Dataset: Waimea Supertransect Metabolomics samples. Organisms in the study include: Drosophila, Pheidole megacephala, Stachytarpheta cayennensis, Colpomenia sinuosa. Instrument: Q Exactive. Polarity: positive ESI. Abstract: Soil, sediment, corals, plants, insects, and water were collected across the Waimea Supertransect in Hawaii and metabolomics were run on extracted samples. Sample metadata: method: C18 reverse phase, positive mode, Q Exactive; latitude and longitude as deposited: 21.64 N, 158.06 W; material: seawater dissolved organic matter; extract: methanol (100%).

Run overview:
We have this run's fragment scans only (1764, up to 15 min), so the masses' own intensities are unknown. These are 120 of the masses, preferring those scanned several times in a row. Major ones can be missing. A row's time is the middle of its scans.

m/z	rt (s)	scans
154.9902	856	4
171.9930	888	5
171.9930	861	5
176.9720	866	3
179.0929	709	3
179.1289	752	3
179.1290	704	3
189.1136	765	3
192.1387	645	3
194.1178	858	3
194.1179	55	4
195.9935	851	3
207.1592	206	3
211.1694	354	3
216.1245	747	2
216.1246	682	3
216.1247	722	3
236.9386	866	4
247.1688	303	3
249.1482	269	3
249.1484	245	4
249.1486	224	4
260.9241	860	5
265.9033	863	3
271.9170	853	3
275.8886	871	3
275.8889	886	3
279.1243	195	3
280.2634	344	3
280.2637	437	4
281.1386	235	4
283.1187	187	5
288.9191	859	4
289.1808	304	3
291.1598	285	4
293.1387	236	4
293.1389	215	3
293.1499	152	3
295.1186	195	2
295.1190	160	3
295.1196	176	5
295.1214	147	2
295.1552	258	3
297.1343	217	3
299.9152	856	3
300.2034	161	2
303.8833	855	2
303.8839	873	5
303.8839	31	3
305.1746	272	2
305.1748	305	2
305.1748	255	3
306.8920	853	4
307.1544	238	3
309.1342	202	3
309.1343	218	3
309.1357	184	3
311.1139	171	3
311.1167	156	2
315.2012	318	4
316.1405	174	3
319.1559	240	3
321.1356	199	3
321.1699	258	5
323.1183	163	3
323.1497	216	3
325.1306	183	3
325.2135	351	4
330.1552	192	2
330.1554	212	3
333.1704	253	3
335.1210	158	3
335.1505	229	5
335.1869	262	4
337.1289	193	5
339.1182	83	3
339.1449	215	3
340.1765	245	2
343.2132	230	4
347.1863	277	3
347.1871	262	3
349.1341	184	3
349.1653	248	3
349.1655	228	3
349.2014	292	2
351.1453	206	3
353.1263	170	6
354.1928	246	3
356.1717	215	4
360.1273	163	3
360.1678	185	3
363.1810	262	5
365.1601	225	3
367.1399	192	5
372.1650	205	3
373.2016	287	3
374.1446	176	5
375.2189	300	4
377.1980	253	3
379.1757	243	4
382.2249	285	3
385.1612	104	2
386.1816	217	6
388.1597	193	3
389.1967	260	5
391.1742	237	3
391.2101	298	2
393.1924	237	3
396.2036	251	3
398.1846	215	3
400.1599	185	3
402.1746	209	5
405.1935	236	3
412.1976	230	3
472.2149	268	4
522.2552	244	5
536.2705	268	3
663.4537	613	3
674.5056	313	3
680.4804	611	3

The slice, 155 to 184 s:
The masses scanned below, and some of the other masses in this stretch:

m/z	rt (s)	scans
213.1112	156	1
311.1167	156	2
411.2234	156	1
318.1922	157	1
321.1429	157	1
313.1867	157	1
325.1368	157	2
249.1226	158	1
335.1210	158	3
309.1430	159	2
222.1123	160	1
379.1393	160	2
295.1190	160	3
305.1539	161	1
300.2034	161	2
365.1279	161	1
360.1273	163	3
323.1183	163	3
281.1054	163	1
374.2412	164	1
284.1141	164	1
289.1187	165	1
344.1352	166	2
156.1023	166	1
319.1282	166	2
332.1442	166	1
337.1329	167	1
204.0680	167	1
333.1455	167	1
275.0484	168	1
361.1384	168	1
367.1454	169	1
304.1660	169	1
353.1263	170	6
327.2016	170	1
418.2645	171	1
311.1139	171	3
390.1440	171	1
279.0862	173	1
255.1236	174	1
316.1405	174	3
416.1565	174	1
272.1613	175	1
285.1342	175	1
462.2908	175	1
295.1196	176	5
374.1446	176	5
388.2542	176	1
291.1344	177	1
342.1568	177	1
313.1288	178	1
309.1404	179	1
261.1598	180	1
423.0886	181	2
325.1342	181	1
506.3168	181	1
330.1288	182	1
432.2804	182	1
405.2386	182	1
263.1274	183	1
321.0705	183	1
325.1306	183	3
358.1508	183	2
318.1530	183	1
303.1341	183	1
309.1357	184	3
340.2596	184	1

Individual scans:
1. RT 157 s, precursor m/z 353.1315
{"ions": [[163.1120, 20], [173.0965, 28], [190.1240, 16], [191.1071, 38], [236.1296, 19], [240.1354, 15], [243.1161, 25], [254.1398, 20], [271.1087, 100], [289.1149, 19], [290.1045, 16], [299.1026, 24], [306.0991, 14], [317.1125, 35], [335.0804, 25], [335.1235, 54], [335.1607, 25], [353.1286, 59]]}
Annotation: Precursor loses 2 H2O to 317.1125, CH2O2 + H2O to 289.1149.

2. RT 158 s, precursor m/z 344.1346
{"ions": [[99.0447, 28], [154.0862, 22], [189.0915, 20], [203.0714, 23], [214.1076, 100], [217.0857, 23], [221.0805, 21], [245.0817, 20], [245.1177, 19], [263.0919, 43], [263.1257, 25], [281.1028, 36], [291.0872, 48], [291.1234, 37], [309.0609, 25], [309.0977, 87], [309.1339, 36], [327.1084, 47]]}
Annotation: Composition C15H22NO8+; not identified further.
Peaks: 99.0447 C5H7O2+; 154.0862 C8H12NO2+; 189.0915 C12H13O2+; 203.0714 C12H11O3+; 214.1076 C10H16NO4+; 217.0857 C13H13O3+; 221.0805 C12H13O4+; 245.0817 C14H13O4+; 263.0919 C14H15O5+; 281.1028 C14H17O6+ (CH5NO2 lost); 291.0872 C15H15O6+ (2 H2O + NH3 lost); 309.0977 C15H17O7+ (H2O + NH3 lost); 327.1084 C15H19O8+ (NH3 lost)

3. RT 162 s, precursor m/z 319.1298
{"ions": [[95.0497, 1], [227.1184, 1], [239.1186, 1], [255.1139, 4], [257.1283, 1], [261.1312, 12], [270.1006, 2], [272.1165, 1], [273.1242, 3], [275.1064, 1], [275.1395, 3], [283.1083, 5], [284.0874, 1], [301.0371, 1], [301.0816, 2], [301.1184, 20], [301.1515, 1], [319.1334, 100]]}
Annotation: Precursor loses 2 H2O to 283.1083, CH2O2 to 273.1242, CH2O2 + H2O to 255.1139. By mass alone: 95.0497 C6H7O+.

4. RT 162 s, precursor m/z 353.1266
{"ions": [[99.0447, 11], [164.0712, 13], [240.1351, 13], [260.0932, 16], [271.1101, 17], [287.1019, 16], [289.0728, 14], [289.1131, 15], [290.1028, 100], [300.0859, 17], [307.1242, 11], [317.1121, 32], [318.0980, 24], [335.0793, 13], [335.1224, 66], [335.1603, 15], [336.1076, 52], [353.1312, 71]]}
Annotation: By mass alone: 99.0447 C5H7O2+.

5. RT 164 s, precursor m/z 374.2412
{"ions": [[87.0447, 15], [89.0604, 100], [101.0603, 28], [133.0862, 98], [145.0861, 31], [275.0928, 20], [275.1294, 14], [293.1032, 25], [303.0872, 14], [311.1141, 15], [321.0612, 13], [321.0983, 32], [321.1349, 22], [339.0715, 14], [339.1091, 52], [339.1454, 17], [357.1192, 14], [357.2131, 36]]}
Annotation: Tentative composition C15H36NO9+. This scan alone may not settle the call.
Peaks: 87.0447 C4H7O2+; 89.0604 C4H9O2+; 101.0603 C5H9O2+; 133.0862 C6H13O3+; 145.0861 C7H13O3+; 357.2131 C15H33O9+ (NH3 lost)

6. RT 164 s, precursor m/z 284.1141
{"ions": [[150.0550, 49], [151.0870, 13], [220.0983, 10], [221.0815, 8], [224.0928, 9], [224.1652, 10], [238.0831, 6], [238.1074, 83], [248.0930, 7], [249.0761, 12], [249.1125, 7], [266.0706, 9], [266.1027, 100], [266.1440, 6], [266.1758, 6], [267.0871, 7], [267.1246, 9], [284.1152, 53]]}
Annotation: Tentative composition C13H18NO6+.
Peaks: 150.0550 C8H8NO2+; 220.0983 C12H14NO3+ (CH2O2 + H2O lost); 221.0815 C12H13O4+ (CH5NO2 lost); 224.0928 C11H14NO4+ (C2H4O2 lost); 238.1074 C12H16NO4+ (CH2O2 lost); 248.0930 C13H14NO4+ (2 H2O lost); 249.0761 C13H13O5+ (H2O + NH3 lost); 266.1027 C13H16NO5+ (H2O lost); 267.0871 C13H15O6+ (NH3 lost); 284.1152 C13H18NO6+ precursor
Structure candidates for C13H17NO6 [M+H]+, most likely first: 0.29 COc1ncc(C)cc1CCC(O)(CC(=O)O)C(=O)O; 0.71 not listed

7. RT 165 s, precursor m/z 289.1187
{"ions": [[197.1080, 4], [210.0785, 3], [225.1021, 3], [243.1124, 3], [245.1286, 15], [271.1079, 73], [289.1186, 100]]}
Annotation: Ion C15H17N2O4+, likely [M+H]+ of C15H16N2O4; structure open.
Peaks: 197.1080 C13H13N2+ (C2H4O4 lost); 225.1021 C14H13N2O+ (CH2O2 + H2O lost); 243.1124 C14H15N2O2+ (CH2O2 lost); 245.1286 C14H17N2O2+ (CO2 lost); 271.1079 C15H15N2O3+ (H2O lost); 289.1186 C15H17N2O4+ precursor

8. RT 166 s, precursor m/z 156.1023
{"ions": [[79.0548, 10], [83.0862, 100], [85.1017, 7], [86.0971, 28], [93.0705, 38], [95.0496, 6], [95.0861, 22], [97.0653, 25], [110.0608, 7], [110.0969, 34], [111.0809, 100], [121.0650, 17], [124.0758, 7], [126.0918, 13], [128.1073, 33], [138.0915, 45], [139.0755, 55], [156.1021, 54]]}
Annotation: Composition C8H14NO2+; not identified further.
Peaks: 79.0548 C6H7+ (C2H7NO2 lost); 83.0862 C6H11+ (C2H3NO2 lost); 85.1017 C6H13+ (C2HNO2 lost); 86.0971 C5H12N+ (C3H2O2 lost); 93.0705 C7H9+ (CH5NO2 lost); 95.0496 C6H7O+ (C2H7NO lost); 95.0861 C7H11+ (CH3NO2 lost); 97.0653 C6H9O+ (C2H5NO lost); 110.0608 C6H8NO+ (C2H6O lost); 110.0969 C7H12N+ (CH2O2 lost); 111.0809 C7H11O+ (CH3NO lost); 121.0650 C8H9O+ (H2O + NH3 lost); 124.0758 C7H10NO+ (CH4O lost); 126.0918 C7H12NO+ (CH2O lost); 128.1073 C7H14NO+ (CO lost); 138.0915 C8H12NO+ (H2O lost); 139.0755 C8H11O2+ (NH3 lost); 156.1021 C8H14NO2+ precursor

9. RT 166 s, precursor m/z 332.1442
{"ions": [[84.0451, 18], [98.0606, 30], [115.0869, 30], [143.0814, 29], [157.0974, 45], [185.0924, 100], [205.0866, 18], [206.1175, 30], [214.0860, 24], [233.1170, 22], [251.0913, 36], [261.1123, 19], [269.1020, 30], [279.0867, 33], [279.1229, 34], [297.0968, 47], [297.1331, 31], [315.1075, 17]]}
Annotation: By mass alone: 143.0814 C6H11N2O2+, 115.0869 C5H11N2O+, 98.0606 C5H8NO+, 84.0451 C4H6NO+.

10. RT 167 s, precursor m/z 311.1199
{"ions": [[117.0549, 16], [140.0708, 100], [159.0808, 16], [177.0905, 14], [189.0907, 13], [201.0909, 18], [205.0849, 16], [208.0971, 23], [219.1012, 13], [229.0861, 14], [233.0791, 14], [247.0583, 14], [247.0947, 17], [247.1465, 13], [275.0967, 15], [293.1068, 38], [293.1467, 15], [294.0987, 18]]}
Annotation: By mass alone: 117.0549 C5H9O3+.

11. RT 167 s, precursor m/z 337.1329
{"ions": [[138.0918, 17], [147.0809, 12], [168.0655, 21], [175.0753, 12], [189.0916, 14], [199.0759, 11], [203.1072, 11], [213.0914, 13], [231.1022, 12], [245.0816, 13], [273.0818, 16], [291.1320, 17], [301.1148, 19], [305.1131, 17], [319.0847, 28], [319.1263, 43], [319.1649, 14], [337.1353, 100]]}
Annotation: No confident match or formula.

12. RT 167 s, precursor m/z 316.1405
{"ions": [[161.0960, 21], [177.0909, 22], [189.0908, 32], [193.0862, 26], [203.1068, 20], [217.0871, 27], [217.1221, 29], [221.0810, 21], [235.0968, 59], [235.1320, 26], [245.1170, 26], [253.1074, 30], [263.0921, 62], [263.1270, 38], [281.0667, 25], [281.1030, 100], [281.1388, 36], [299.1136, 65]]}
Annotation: Ion C14H22NO7+, likely [M+NH4]+ of C14H18O7; structure open.
Peaks: 161.0960 C11H13O+; 177.0909 C11H13O2+; 189.0908 C12H13O2+; 193.0862 C11H13O3+; 203.1068 C13H15O2+; 217.0871 C13H13O3+; 221.0810 C12H13O4+; 235.0968 C13H15O4+; 253.1074 C13H17O5+ (CH5NO2 lost); 263.0921 C14H15O5+ (2 H2O + NH3 lost); 281.1030 C14H17O6+ (H2O + NH3 lost); 299.1136 C14H19O7+ (NH3 lost)

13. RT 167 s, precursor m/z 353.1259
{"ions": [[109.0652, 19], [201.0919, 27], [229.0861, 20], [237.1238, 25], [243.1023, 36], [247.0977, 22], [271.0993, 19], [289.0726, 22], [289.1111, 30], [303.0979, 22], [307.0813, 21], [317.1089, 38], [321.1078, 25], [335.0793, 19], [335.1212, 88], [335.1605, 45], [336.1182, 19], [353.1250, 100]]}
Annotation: Precursor loses CH2O2 + H2O to 289.1111.

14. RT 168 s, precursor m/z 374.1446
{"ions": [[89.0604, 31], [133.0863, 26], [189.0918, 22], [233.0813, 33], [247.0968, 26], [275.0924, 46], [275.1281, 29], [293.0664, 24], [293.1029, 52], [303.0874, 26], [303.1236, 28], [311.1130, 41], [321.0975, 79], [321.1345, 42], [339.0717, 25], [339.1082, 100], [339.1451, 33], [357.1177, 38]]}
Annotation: Ion C16H24NO9+, likely [M+NH4]+ of C16H20O9; structure open.
Peaks: 89.0604 C4H9O2+; 133.0863 C6H13O3+; 189.0918 C12H13O2+; 233.0813 C13H13O4+; 247.0968 C14H15O4+; 275.0924 C15H15O5+; 293.0664 C14H13O7+; 293.1029 C15H17O6+; 303.0874 C16H15O6+; 311.1130 C15H19O7+ (CH5NO2 lost); 321.0975 C16H17O7+ (2 H2O + NH3 lost); 339.1082 C16H19O8+ (H2O + NH3 lost); 357.1177 C16H21O9+ (NH3 lost)

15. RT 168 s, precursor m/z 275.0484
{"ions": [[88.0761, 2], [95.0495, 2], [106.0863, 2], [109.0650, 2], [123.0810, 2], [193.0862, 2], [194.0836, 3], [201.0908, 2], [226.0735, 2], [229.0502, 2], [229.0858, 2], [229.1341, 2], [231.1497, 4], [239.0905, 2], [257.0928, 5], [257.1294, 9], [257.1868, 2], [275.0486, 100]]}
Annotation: Composition C13H11N2O3S+; not identified further.

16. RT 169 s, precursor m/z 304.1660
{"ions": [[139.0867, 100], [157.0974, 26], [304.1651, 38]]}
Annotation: Tentative composition C16H22N3O3+. Another ion of the same compound would help confirm this.
Peaks: 139.0867 C7H11N2O+; 157.0974 C7H13N2O2+; 304.1651 C16H22N3O3+ precursor

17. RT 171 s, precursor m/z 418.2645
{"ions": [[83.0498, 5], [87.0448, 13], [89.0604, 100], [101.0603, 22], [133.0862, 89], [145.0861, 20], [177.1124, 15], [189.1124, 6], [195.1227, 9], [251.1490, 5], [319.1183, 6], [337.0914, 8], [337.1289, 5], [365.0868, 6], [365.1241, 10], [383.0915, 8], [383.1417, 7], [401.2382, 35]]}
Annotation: Ion C17H40NO10+, likely [M+NH4]+ of C17H36O10; structure open.
Peaks: 83.0498 C5H7O+; 87.0448 C4H7O2+; 89.0604 C4H9O2+; 101.0603 C5H9O2+; 133.0862 C6H13O3+; 145.0861 C7H13O3+; 177.1124 C8H17O4+; 189.1124 C9H17O4+; 195.1227 C8H19O5+; 401.2382 C17H37O10+ (NH3 lost)

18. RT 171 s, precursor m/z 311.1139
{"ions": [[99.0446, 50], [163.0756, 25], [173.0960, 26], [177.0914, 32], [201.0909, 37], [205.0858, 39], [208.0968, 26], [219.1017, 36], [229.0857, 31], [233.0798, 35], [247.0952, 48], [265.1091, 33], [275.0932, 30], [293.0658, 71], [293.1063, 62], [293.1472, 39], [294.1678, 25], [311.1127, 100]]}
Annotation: Tentative composition C15H19O7+.
Peaks: 99.0446 C5H7O2+; 163.0756 C10H11O2+; 173.0960 C12H13O+; 177.0914 C11H13O2+; 201.0909 C13H13O2+; 205.0858 C12H13O3+; 219.1017 C13H15O3+ (C2H4O4 lost); 229.0857 C14H13O3+; 265.1091 C14H17O5+ (CH2O2 lost); 275.0932 C15H15O5+ (2 H2O lost); 311.1127 C15H19O7+ precursor

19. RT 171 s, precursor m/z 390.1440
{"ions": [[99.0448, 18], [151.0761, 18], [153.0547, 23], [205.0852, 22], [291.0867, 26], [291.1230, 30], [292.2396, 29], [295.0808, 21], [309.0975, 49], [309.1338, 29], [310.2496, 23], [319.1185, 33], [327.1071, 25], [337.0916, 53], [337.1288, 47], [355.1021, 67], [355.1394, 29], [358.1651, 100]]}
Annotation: By mass alone: 99.0448 C5H7O2+.

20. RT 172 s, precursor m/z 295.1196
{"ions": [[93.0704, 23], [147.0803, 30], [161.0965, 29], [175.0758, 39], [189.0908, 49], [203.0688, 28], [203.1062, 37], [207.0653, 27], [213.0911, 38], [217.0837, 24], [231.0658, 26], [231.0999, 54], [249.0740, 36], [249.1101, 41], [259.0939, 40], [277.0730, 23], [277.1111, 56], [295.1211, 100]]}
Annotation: Probably not a sample metabolite as such: calcium adduct ion, CaC12H24O4Na+.

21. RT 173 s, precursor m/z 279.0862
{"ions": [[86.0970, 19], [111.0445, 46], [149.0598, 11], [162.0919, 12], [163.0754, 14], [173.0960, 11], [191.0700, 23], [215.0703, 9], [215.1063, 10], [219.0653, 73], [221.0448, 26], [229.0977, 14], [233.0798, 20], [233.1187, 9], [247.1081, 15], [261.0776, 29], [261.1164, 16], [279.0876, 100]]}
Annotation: Level 4: C14H15O6+.
Peaks: 111.0445 C6H7O2+; 149.0598 C9H9O2+; 163.0754 C10H11O2+; 173.0960 C12H13O+; 191.0700 C11H11O3+ (C3H4O3 lost); 215.0703 C13H11O3+ (CH2O2 + H2O lost); 219.0653 C12H11O4+ (C2H4O2 lost); 221.0448 C11H9O5+ (C3H6O lost); 261.0776 C14H13O5+ (H2O lost); 279.0876 C14H15O6+ precursor

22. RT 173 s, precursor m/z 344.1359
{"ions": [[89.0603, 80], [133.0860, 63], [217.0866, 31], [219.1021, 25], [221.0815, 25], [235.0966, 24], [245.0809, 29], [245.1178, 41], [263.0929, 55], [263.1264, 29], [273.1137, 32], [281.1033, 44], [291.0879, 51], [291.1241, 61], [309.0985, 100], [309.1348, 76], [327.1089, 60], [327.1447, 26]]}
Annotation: Composition C15H22NO8+; not identified further.
Peaks: 89.0603 C4H9O2+; 133.0860 C6H13O3+; 217.0866 C13H13O3+; 219.1021 C13H15O3+; 221.0815 C12H13O4+; 235.0966 C13H15O4+; 245.0809 C14H13O4+; 263.0929 C14H15O5+; 281.1033 C14H17O6+ (CH5NO2 lost); 291.0879 C15H15O6+ (2 H2O + NH3 lost); 309.0985 C15H17O7+ (H2O + NH3 lost); 327.1089 C15H19O8+ (NH3 lost)

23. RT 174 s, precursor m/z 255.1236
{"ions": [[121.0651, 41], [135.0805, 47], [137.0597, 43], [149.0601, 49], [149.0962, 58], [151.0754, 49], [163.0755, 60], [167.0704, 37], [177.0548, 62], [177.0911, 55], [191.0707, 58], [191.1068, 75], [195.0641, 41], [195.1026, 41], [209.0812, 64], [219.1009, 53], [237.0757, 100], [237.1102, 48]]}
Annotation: Ion C13H19O5+, likely [M+H]+ of C13H18O5; structure open.
Peaks: 121.0651 C8H9O+; 135.0805 C9H11O+; 137.0597 C8H9O2+; 149.0601 C9H9O2+; 149.0962 C10H13O+; 151.0754 C9H11O2+; 163.0755 C10H11O2+ (C3H8O3 lost); 167.0704 C9H11O3+ (C4H8O2 lost); 177.0548 C10H9O3+; 177.0911 C11H13O2+ (C2H6O3 lost); 191.0707 C11H11O3+; 191.1068 C12H15O2+ (CH2O2 + H2O lost); 195.1026 C11H15O3+ (C2H4O2 lost); 209.0812 C11H13O4+ (C2H6O lost)

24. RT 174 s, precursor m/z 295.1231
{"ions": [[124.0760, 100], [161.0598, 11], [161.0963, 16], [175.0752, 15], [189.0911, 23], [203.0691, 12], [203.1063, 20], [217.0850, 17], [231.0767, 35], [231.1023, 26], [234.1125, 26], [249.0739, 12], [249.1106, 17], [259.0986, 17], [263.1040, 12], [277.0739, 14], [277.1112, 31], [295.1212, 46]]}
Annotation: No confident match or formula.

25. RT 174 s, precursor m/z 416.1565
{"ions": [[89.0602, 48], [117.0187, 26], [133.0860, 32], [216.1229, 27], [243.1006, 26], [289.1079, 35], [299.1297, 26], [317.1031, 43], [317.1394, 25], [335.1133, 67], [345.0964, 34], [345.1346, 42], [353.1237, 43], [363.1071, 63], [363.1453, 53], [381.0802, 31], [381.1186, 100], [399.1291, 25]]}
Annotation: Composition C18H26NO10+; not identified further.
Peaks: 89.0602 C4H9O2+; 117.0187 C4H5O4+; 133.0860 C6H13O3+; 216.1229 C10H18NO4+; 289.1079 C16H17O5+; 317.1031 C17H17O6+; 335.1133 C17H19O7+; 345.0964 C18H17O7+; 353.1237 C17H21O8+ (CH5NO2 lost); 363.1071 C18H19O8+ (2 H2O + NH3 lost); 381.1186 C18H21O9+ (H2O + NH3 lost); 399.1291 C18H23O10+ (NH3 lost)

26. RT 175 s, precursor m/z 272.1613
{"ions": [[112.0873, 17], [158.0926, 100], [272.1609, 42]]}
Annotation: Tentative composition C15H23NNaO2+. Another ion of the same compound would help confirm this.

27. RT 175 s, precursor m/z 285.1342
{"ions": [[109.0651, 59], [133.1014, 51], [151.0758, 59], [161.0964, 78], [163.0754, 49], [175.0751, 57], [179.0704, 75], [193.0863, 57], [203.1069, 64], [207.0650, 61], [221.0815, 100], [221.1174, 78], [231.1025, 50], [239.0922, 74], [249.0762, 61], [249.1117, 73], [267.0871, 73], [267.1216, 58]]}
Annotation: Tentative composition C14H21O6+.
Peaks: 109.0651 C7H9O+; 133.1014 C10H13+; 151.0758 C9H11O2+; 161.0964 C11H13O+; 163.0754 C10H11O2+; 175.0751 C11H11O2+; 179.0704 C10H11O3+; 193.0863 C11H13O3+ (C3H8O3 lost); 203.1069 C13H15O2+; 207.0650 C11H11O4+; 221.0815 C12H13O4+; 221.1174 C13H17O3+ (CH2O2 + H2O lost); 231.1025 C14H15O3+ (3 H2O lost); 239.0922 C12H15O5+ (C2H6O lost); 249.1117 C14H17O4+ (2 H2O lost)

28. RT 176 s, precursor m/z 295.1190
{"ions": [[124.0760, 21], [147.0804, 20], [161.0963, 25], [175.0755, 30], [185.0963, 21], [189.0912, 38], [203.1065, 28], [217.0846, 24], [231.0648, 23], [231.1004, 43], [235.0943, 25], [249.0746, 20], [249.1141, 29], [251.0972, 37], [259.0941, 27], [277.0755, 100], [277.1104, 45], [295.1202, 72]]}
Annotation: Composition C15H19O6+; not identified further. This scan alone may not settle the call.

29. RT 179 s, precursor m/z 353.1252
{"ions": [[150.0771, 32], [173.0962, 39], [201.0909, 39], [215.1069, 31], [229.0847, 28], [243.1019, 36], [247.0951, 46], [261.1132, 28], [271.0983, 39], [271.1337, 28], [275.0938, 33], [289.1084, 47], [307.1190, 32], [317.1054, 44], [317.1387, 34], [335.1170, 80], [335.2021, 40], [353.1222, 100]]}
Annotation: Probably not a sample metabolite as such: calcium adduct ion, CaC14H26O6Na+.

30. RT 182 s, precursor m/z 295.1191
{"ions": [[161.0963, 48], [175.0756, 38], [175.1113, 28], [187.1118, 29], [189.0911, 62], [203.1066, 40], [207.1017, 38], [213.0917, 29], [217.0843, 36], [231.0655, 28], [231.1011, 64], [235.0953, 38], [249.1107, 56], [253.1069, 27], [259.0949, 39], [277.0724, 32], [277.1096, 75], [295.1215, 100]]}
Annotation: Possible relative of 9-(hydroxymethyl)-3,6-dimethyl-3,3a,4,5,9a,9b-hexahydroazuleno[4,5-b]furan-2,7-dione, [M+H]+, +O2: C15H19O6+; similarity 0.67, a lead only. Tentative formulas, best first: C15H19O6+, score 0.60; C16H15N4O2+, score 0.39. If right, neutral C15H18O6, [M+H]+. If C15H19O6+: fragment formulas: 277.1096 C15H17O5+, 253.1069 C13H17O5+, 231.1011 C14H15O3+, 231.0655 C13H11O4+, 213.0917 C14H13O2+, 207.1017 C12H15O3+, 203.1066 C13H15O2+, 189.0911 C12H13O2+, 187.1118 C13H15O+, 175.0756 C11H11O2+, 161.0963 C11H13O+. Precursor loses H2O to 277.1096.

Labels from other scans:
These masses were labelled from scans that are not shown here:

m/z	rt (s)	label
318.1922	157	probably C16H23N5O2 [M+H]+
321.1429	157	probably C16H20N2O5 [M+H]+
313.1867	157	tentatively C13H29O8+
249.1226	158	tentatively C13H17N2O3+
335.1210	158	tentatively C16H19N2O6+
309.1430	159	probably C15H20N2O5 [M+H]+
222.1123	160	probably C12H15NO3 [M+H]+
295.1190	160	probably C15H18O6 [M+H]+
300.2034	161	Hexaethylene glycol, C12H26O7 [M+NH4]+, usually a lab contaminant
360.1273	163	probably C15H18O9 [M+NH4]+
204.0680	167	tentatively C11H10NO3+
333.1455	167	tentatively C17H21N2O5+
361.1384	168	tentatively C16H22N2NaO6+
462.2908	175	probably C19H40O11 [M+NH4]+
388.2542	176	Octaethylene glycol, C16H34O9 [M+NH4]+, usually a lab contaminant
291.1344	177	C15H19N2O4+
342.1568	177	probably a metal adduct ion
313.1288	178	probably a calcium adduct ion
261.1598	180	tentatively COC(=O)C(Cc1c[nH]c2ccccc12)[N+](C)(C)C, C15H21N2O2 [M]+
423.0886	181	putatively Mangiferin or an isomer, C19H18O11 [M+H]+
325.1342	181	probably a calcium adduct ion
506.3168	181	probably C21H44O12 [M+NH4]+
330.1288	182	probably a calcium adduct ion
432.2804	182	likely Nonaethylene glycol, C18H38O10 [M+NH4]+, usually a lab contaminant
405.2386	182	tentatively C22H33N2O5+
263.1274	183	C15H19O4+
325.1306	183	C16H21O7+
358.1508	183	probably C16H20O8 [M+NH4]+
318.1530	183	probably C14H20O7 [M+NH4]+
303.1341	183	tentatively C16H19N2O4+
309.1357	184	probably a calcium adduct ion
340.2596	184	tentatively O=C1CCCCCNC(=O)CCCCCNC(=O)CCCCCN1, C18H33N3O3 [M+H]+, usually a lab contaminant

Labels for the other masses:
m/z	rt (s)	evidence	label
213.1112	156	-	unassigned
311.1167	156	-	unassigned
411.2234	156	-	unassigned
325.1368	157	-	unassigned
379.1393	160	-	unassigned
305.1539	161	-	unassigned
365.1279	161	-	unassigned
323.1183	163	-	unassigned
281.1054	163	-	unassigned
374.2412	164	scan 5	tentatively C15H36NO9+
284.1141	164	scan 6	tentatively C13H18NO6+
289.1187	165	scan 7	probably C15H16N2O4 [M+H]+
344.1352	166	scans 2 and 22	C15H22NO8+
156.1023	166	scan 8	C8H14NO2+
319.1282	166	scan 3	unassigned
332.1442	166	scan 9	unassigned
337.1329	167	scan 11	unassigned
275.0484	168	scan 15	probably C13H11N2O3S+
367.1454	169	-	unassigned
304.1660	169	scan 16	tentatively C16H22N3O3+
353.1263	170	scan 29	probably a calcium adduct ion
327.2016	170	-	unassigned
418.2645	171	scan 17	probably C17H36O10 [M+NH4]+
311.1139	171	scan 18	tentatively C15H19O7+
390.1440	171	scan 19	unassigned
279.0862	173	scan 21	C14H15O6+
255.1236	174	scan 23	probably C13H18O5 [M+H]+
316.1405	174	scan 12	probably C14H18O7 [M+NH4]+
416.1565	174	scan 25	C18H26NO10+
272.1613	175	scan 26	tentatively C15H23NNaO2+
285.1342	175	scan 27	tentatively C14H21O6+
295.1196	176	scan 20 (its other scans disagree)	probably a calcium adduct ion
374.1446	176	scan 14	probably C16H20O9 [M+NH4]+
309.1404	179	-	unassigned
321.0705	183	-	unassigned